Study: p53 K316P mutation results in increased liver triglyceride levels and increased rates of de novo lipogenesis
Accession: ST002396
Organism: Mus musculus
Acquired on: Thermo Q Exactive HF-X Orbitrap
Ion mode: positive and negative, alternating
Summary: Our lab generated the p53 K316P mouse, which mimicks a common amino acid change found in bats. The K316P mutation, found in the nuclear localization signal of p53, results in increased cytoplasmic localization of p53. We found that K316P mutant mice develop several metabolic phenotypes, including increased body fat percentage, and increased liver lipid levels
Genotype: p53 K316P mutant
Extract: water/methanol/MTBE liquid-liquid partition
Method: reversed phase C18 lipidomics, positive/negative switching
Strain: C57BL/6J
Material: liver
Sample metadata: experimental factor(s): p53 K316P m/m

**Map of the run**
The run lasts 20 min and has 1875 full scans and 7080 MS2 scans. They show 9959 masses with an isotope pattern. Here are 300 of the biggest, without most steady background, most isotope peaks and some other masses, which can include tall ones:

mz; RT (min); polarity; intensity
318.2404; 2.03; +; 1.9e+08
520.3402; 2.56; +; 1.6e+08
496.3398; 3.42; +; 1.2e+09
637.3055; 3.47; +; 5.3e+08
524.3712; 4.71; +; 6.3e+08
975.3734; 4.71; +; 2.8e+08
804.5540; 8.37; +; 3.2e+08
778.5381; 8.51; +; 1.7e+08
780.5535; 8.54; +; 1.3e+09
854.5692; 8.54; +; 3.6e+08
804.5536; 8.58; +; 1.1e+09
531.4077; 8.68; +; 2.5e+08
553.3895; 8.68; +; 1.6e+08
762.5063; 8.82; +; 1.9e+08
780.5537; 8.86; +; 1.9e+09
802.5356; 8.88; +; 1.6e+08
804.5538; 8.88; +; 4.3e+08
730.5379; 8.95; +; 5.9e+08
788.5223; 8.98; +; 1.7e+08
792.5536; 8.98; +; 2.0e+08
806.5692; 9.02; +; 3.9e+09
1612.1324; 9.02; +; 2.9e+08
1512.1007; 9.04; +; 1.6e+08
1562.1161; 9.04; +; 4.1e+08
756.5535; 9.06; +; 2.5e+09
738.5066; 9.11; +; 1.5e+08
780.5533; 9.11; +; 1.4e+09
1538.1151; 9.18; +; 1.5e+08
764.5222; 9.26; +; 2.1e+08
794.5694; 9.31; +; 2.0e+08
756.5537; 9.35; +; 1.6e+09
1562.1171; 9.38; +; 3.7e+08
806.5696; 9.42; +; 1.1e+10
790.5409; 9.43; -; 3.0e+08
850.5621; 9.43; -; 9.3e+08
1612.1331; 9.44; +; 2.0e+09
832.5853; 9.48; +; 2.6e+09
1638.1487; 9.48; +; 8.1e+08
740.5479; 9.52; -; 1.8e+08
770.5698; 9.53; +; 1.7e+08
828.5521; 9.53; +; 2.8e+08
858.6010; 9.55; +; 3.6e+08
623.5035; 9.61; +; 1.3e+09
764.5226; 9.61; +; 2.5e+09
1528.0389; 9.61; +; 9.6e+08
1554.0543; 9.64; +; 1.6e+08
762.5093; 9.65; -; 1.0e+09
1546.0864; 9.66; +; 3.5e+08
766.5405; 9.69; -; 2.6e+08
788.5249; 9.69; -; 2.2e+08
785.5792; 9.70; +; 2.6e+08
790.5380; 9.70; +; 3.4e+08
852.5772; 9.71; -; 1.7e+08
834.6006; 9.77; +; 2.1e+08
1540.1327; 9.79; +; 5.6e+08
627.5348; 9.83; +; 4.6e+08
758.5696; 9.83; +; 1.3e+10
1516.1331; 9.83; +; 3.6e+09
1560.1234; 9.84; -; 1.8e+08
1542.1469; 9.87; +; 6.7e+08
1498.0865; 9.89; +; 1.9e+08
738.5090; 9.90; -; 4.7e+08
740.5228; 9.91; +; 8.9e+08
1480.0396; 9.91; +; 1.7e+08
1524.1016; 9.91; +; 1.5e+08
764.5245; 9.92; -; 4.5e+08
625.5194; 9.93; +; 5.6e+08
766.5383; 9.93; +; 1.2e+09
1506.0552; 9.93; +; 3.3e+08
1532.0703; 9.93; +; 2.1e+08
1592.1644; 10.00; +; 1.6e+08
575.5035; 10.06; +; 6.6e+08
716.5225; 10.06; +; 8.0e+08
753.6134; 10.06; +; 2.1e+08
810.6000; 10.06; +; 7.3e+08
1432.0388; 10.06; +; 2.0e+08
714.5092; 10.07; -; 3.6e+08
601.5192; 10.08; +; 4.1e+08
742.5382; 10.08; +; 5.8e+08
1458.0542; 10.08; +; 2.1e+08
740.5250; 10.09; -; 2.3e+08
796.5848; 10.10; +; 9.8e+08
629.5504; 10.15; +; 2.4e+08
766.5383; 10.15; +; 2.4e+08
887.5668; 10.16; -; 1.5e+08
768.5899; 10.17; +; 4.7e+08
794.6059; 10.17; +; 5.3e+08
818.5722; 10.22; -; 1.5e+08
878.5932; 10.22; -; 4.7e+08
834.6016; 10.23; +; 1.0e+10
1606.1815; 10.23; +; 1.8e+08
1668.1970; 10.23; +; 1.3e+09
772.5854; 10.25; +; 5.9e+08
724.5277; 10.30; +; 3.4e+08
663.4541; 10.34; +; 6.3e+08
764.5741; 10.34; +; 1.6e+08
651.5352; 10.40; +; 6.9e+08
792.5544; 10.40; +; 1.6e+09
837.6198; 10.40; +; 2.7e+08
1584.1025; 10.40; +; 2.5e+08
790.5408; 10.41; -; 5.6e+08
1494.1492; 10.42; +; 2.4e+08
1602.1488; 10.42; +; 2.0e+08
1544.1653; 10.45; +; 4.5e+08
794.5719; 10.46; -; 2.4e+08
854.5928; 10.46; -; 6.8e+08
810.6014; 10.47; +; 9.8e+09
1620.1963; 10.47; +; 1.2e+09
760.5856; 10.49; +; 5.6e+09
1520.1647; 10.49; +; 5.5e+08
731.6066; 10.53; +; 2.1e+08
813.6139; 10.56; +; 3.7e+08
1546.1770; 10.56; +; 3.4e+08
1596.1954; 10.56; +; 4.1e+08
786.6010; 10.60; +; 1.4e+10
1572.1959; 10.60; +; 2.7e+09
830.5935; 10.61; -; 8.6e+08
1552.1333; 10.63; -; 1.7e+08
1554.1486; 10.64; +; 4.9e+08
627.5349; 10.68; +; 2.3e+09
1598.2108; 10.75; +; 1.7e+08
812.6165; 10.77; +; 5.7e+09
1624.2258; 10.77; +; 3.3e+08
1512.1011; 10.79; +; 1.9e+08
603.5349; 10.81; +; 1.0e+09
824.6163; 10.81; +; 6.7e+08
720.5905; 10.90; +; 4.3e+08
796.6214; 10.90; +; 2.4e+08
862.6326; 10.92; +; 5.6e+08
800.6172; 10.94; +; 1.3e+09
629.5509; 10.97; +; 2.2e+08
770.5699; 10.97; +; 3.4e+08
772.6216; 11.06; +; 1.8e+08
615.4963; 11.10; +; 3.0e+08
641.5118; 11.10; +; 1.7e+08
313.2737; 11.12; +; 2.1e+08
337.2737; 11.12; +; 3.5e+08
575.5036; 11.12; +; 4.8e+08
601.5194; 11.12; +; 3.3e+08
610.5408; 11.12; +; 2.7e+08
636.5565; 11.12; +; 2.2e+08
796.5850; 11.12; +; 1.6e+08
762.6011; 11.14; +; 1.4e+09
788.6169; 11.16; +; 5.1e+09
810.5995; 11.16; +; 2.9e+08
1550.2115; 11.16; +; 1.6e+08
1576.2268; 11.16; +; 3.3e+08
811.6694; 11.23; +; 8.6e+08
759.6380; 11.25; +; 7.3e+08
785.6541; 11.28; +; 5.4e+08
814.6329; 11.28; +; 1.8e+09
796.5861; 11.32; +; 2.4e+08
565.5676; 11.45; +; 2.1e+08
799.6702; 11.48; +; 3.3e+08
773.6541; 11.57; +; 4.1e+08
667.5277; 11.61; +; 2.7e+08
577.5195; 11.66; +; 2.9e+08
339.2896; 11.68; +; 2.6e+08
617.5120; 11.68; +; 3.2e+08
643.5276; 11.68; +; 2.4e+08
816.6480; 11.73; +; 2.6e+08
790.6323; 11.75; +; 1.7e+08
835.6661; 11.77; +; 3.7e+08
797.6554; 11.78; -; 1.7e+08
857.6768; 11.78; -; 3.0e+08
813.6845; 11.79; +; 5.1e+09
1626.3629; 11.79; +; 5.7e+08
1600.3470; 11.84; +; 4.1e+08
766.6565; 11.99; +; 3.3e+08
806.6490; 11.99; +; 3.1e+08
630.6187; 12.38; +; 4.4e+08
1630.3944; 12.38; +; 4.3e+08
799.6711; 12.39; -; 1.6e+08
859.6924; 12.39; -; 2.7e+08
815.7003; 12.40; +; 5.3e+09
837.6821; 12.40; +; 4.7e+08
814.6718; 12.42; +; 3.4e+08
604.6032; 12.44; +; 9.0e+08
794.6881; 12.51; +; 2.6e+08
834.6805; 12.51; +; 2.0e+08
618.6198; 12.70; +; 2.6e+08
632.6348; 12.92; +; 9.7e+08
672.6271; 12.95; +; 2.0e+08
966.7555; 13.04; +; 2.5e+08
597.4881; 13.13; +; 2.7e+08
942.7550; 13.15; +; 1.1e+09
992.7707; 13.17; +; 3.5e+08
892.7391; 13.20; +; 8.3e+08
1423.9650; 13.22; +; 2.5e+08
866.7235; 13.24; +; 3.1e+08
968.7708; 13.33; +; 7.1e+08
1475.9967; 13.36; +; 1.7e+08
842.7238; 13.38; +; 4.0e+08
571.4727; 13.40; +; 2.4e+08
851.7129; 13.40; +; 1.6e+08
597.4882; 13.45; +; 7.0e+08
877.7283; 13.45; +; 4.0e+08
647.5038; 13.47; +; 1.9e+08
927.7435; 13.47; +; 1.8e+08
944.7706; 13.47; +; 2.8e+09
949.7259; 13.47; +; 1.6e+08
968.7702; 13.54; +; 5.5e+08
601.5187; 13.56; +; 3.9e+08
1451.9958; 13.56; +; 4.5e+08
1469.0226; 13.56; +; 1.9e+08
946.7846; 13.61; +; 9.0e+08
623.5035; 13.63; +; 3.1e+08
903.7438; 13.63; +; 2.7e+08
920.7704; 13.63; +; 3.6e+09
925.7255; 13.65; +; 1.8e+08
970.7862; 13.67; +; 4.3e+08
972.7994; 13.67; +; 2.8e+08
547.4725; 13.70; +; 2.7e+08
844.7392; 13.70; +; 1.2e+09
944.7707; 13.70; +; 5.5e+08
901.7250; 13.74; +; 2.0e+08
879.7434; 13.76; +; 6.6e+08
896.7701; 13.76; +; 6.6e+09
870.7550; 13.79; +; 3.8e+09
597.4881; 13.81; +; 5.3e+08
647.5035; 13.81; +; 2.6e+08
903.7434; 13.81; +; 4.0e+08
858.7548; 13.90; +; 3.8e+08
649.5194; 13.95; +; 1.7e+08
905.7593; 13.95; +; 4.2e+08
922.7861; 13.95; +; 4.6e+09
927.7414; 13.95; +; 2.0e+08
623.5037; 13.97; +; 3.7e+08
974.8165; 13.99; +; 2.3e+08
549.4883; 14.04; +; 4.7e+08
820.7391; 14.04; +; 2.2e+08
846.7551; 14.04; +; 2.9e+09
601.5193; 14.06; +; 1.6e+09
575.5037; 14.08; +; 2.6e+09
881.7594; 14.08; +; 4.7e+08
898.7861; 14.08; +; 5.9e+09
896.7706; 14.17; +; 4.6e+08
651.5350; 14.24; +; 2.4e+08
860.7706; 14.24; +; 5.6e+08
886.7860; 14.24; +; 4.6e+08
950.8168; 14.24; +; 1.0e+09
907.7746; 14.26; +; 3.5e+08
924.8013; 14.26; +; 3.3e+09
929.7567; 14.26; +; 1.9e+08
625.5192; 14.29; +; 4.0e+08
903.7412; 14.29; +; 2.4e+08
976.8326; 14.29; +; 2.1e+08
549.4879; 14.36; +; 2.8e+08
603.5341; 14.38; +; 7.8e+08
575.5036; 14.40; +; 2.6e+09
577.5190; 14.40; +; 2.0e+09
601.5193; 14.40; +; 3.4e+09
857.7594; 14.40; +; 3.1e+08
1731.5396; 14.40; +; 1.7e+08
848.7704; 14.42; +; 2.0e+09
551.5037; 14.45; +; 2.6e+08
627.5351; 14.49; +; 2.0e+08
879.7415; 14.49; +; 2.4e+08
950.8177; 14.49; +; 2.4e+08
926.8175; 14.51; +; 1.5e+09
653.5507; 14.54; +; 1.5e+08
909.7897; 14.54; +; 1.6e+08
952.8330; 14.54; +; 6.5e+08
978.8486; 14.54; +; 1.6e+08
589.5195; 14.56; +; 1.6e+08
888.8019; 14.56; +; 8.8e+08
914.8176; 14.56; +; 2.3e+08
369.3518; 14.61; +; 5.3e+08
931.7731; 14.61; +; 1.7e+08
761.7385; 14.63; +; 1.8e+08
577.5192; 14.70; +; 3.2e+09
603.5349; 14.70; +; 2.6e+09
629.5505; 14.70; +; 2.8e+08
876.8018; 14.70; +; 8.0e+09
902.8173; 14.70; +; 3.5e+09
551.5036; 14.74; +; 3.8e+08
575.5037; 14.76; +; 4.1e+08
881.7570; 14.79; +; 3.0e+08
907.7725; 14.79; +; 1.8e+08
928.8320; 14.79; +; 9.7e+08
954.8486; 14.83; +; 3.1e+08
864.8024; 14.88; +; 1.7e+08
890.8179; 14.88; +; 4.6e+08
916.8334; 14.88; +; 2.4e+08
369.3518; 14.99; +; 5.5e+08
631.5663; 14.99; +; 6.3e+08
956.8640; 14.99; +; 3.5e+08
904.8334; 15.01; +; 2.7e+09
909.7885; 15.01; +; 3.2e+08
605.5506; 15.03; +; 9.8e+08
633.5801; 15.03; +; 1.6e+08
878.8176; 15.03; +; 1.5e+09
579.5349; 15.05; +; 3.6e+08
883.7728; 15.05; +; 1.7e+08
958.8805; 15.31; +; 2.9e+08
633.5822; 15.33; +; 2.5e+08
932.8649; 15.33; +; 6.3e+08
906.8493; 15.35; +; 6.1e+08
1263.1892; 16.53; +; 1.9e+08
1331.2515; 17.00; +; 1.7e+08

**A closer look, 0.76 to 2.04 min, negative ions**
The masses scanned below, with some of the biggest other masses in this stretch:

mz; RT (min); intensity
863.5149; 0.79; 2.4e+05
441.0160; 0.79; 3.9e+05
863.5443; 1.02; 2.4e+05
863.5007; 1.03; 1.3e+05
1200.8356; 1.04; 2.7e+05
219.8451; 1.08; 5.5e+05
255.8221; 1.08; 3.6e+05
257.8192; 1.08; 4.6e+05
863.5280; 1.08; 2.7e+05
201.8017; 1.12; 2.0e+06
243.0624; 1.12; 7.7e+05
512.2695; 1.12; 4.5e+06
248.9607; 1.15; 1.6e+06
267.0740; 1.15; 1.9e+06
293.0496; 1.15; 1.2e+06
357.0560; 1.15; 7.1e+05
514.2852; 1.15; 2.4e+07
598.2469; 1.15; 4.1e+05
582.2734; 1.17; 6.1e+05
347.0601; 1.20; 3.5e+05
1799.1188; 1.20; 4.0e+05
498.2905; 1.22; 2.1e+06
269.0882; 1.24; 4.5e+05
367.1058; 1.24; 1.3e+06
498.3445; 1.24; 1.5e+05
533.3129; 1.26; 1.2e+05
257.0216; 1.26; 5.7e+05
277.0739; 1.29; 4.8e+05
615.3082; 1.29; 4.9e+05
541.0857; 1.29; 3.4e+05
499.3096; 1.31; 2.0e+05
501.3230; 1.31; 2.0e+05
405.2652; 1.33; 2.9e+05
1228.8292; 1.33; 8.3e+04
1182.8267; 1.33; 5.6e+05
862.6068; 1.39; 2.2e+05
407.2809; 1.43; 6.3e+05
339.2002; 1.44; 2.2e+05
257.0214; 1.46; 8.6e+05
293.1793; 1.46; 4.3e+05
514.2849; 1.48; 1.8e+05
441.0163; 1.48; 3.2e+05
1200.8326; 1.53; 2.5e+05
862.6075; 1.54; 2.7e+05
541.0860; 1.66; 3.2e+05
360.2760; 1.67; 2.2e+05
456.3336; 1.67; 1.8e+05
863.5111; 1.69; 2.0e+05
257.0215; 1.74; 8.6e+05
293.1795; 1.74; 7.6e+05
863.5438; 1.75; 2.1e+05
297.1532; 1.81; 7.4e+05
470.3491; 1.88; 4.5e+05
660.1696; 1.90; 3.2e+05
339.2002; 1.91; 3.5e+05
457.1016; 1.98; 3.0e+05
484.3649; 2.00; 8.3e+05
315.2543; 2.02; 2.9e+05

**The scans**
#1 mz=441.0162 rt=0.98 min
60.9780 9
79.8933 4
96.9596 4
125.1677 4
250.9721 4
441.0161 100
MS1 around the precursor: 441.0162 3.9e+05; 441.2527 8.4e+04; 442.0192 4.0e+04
Reads as inorganic or metal-containing ion. (p = 0.65)

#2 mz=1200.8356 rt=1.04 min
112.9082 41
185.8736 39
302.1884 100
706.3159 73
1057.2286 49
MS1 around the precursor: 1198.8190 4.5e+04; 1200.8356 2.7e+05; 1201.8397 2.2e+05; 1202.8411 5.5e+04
[M-H]- of C62H111N11O12; a weak lead is CC=CCC(C)C(O)C1C(=O)NC(CC)C(=O)N(C)CC(=O)N(C)C(C(C)CC)C(=O)NC(C(C)C)C(=O)N(C)C(CC(C)C)C(=O)NC(C)C(=O)NC(C)C(=O)N(C)C(CC(C)C)C(=O)N(C)C(CC(C)C)C(=O)N(C)C(C(C)C)C(=O)N1C or something close to it. (p = 0.51).
Peaks: 302.1884 C17H24N3O2-; 706.3159 C30H44N9O11-

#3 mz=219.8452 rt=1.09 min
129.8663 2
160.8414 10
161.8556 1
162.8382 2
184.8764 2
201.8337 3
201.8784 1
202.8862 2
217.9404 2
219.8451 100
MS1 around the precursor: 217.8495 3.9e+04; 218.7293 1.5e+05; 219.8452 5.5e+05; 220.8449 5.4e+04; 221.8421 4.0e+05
Reads as inorganic or metal-containing ion. (p = 0.80)

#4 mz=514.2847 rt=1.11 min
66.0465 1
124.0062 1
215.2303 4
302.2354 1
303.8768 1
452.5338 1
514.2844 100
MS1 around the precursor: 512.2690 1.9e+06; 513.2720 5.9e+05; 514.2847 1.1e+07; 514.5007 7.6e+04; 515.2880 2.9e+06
Ion formula probably C26H44NO7S-.

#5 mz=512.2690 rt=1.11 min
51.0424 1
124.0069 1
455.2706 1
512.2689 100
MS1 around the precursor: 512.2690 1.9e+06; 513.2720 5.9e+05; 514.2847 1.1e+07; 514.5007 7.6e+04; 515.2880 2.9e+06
Ion formula probably C26H42NO7S-. (p = 0.83).
Chance of each structure for C26H43NO7S [M-H]-: 36% 7-oxo-taurodeoxycholate, CC(CCC(=O)NCCS(=O)(=O)O)C1CCC2C3C(=O)CC4CC(O)CCC4(C)C3CC(O)C12C; 19% CC(CCC(=O)NCCS(=O)(=O)O)C1CCC2C3C(O)CC4CC(O)CCC4(C)C3CC(=O)C12C; 5% CC(CCC(=O)NCCS(=O)(=O)O)C1CCC2C3C(O)CC4CC(=O)CCC4(C)C3CC(O)C12C; 3% CC(CCC(=O)NCCS(=O)(=O)O)C1CCC23C4C(CC(O)C12C)C1(C)CCC(O)CC1CC43O; 37% not listed
Peaks: 124.0069 C2H6NO3S-; 455.2706 C24H41NO5S-•; 512.2689 C26H42NO7S- precursor

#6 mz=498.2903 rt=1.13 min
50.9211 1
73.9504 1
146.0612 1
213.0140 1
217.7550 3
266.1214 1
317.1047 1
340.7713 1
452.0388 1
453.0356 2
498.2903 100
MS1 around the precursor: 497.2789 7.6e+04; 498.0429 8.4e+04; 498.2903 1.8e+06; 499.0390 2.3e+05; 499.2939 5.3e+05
Ion formula probably C26H44NO6S-.

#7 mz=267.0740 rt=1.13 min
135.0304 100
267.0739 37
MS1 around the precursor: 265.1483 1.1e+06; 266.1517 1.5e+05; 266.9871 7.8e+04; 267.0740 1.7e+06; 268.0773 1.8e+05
Ion formula probably C10H11N4O5-. (p = 0.68).
Chance of each structure for C10H12N4O5 [M-H]-: 11% Inosine, O=c1nc[nH]c2c1ncn2C1OC(CO)C(O)C1O; 5% Allopurinol riboside, OCC1OC(n2ncc3c(O)ncnc32)C(O)C1O; 84% not listed
Peaks: 135.0304 C4H7O5- (C6H4N4 lost); 267.0739 C10H11N4O5- precursor

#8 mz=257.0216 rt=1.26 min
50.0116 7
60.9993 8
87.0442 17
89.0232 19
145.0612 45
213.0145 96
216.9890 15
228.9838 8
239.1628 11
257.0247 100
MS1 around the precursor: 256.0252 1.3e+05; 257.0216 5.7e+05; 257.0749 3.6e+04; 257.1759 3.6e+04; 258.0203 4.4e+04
Likely nickel adduct ion: NiC6H16N2O3Cl-. A better scan would help confirm this. (p = 0.71)

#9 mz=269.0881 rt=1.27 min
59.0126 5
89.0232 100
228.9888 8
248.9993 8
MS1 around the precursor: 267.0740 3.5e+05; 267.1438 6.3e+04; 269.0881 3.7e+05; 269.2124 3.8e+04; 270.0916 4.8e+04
Ion formula probably C9H17O9-. A better scan would help confirm this.

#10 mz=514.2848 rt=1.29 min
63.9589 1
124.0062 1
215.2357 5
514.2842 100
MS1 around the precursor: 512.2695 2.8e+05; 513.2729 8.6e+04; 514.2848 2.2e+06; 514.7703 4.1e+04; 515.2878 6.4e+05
Ion formula probably C26H44NO7S-.

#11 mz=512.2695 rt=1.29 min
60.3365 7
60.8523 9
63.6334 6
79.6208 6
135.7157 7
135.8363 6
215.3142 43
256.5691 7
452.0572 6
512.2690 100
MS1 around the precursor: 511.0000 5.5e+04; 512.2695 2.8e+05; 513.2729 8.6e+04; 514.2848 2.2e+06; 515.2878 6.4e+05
Ion formula probably C26H42NO7S-. A better scan would help confirm this.

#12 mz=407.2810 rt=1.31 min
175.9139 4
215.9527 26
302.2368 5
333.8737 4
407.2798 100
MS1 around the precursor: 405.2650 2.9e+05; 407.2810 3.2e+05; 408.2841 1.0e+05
Ion formula probably C24H39O5-.

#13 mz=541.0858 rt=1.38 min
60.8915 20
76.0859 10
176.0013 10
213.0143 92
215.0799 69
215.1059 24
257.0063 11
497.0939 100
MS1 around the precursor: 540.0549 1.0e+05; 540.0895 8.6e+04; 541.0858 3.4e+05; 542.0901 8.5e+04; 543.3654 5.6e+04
Tentative formulas, best first: C30H16F3N2O3S- 0.23.

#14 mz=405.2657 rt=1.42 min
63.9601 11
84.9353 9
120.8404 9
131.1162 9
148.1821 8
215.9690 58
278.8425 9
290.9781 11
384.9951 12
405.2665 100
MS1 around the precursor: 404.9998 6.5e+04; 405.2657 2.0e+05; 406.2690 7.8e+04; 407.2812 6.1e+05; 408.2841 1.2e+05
Composition C24H37O5-; not identified further. A better scan would help confirm this.

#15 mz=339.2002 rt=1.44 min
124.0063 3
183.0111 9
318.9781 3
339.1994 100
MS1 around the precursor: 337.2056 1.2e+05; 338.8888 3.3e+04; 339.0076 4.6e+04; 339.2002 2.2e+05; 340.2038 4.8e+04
Ion formula probably C19H31O3S-. A better scan would help confirm this.

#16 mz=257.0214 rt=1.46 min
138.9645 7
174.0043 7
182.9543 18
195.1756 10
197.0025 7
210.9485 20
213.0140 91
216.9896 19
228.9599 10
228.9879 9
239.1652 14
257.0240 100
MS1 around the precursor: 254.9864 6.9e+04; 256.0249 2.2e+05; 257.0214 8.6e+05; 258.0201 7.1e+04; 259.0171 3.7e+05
Likely nickel adduct ion: NiC6H16N2O3Cl-. (p = 0.73)

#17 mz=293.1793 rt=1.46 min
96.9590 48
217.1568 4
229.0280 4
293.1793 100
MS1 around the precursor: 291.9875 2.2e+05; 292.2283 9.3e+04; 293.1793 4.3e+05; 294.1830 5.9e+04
C14H29O4S-; most likely C14H30O4S as [M-H]-. No structure assigned.

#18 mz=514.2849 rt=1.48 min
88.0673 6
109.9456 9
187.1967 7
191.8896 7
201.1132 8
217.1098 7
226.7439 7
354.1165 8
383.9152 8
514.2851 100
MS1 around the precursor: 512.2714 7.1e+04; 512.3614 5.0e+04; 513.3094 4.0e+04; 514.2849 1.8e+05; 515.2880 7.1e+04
Ion formula probably C26H44NO7S-.

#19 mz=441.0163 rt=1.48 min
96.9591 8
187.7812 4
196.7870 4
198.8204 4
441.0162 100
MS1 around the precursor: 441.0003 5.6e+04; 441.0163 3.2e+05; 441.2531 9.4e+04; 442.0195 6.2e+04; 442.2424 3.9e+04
Reads as inorganic or metal-containing ion. (p = 0.65)

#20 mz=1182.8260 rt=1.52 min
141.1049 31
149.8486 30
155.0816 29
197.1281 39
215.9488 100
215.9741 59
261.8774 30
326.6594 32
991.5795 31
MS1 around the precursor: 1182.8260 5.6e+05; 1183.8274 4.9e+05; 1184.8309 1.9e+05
Ion formula probably C62H108N11O11-. Another ion of the same compound would help confirm this.

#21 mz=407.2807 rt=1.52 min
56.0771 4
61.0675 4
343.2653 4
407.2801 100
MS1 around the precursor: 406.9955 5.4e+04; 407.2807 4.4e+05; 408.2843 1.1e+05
C24H39O5-; most likely C24H40O5 as [M-H]-. No structure assigned.

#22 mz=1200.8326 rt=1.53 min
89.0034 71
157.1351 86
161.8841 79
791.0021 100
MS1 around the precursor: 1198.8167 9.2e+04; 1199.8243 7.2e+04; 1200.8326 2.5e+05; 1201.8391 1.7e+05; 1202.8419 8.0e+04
Composition C62H110N11O12-; not identified further. Much of the strong signal is not assigned to this ion.

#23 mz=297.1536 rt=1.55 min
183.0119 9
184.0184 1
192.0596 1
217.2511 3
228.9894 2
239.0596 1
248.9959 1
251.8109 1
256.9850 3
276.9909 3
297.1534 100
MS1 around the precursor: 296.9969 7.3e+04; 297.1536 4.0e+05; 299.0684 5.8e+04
Ion formula probably C16H25O3S-. A better scan would help confirm this.

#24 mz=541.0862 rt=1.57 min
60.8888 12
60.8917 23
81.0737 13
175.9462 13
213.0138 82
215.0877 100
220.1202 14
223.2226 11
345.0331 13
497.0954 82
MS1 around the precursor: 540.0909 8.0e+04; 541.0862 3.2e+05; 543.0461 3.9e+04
Tentative formulas, best first: C24H21N4O7S2- 0.08.

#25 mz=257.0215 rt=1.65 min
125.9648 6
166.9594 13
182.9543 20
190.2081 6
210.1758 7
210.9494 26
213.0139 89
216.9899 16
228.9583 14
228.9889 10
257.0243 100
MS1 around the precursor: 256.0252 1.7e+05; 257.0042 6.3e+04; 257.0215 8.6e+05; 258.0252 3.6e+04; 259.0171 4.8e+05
Likely nickel adduct ion: NiC6H16N2O3Cl-. (p = 0.73)

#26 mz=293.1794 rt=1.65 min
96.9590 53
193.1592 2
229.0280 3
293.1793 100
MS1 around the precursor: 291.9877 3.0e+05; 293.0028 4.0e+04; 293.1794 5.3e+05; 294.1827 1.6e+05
C14H29O4S-; most likely C14H30O4S as [M-H]-. No structure assigned.

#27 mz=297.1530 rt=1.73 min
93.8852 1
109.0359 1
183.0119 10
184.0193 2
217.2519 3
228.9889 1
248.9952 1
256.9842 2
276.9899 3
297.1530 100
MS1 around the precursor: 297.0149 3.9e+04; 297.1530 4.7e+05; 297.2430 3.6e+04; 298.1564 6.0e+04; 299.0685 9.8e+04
Ion formula probably C16H25O3S-. A better scan would help confirm this.

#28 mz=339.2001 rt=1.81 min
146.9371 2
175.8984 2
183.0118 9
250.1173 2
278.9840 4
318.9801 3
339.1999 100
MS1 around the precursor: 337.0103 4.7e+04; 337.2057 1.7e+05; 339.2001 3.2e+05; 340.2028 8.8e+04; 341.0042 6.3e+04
Ion formula probably C19H31O3S-. A better scan would help confirm this.

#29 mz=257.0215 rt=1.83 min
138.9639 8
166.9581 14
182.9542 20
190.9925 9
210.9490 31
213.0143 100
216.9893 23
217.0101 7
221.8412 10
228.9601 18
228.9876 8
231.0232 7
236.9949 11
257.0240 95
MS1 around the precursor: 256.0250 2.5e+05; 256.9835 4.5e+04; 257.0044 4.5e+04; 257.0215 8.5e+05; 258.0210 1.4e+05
Likely nickel adduct ion: NiC6H16N2O3Cl-. (p = 0.73)

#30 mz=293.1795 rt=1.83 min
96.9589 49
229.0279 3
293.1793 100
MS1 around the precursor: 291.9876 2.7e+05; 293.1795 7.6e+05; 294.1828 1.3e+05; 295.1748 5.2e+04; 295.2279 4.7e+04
C14H29O4S-; most likely C14H30O4S as [M-H]-. No structure assigned.

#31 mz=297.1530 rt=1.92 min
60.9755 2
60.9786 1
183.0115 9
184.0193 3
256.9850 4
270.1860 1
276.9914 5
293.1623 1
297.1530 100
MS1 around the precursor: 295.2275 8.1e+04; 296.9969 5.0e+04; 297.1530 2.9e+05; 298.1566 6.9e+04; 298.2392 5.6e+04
C16H25O3S-; most likely C16H26O3S as [M-H]-. No structure assigned.

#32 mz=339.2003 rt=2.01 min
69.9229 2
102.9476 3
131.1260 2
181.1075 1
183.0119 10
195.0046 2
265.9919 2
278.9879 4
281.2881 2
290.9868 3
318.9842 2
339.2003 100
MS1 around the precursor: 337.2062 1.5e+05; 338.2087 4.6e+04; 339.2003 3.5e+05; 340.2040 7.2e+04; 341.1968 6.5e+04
Ion formula probably C19H31O3S-. A better scan would help confirm this.

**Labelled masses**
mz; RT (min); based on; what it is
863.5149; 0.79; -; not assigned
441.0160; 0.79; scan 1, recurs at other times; probably an inorganic or metal-containing ion (perhaps background, or a peak's tail)
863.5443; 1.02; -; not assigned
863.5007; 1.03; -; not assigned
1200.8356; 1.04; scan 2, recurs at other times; tentatively CC=CCC(C)C(O)C1C(=O)NC(CC)C(=O)N(C)CC(=O)N(C)C(C(C)CC)C(=O)NC(C(C)C)C(=O)N(C)C(CC(C)C)C(=O)NC(C)C(=O)NC(C)C(=O)N(C)C(CC(C)C)C(=O)N(C)C(CC(C)C)C(=O)N(C)C(C(C)C)C(=O)N1C or an isomer, C62H111N11O12 [M-H]- (perhaps background, or a peak's tail)
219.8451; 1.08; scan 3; probably an inorganic or metal-containing ion
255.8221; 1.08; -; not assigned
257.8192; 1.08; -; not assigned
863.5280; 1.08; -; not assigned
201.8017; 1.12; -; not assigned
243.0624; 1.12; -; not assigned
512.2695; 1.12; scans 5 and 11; tentatively C26H42NO7S-
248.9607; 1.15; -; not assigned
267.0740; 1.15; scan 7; tentatively C10H11N4O5-
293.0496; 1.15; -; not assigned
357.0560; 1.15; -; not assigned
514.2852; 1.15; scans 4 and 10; tentatively C26H44NO7S-
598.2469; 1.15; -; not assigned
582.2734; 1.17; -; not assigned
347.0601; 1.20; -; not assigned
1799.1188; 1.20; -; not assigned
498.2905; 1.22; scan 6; tentatively C26H44NO6S-
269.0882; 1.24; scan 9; tentatively C9H17O9-
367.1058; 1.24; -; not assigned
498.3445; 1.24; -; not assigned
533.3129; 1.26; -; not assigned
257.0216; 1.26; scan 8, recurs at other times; probably a nickel adduct ion (perhaps background, or a peak's tail)
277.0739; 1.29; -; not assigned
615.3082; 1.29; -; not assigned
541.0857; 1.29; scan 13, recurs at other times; not assigned (perhaps background, or a peak's tail)
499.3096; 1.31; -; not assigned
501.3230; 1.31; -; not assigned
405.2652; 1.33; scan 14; probably C24H37O5-
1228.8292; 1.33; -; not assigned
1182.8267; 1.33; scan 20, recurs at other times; tentatively C62H108N11O11- (perhaps background, or a peak's tail)
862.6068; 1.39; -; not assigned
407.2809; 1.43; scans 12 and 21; probably C24H40O5 [M-H]-
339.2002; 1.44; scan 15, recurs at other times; tentatively C19H31O3S- (perhaps background, or a peak's tail)
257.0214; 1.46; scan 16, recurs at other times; probably a nickel adduct ion (perhaps background, or a peak's tail)
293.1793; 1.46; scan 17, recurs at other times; probably C14H30O4S [M-H]- (perhaps background, or a peak's tail)
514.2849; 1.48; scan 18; tentatively C26H44NO7S-
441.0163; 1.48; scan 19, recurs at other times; probably an inorganic or metal-containing ion (perhaps background, or a peak's tail)
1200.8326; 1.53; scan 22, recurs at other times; probably C62H110N11O12- (the spectrum may be mixed) (perhaps background, or a peak's tail)
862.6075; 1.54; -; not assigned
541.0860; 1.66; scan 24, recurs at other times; not assigned (perhaps background, or a peak's tail)
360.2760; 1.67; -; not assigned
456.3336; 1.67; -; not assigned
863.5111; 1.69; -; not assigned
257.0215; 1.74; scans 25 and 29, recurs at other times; probably a nickel adduct ion (perhaps background, or a peak's tail)
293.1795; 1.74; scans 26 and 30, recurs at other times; probably C14H30O4S [M-H]- (perhaps background, or a peak's tail)
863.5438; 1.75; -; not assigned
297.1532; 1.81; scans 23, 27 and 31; probably C16H26O3S [M-H]-
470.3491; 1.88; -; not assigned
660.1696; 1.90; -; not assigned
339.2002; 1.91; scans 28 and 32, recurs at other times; tentatively C19H31O3S- (perhaps background, or a peak's tail)
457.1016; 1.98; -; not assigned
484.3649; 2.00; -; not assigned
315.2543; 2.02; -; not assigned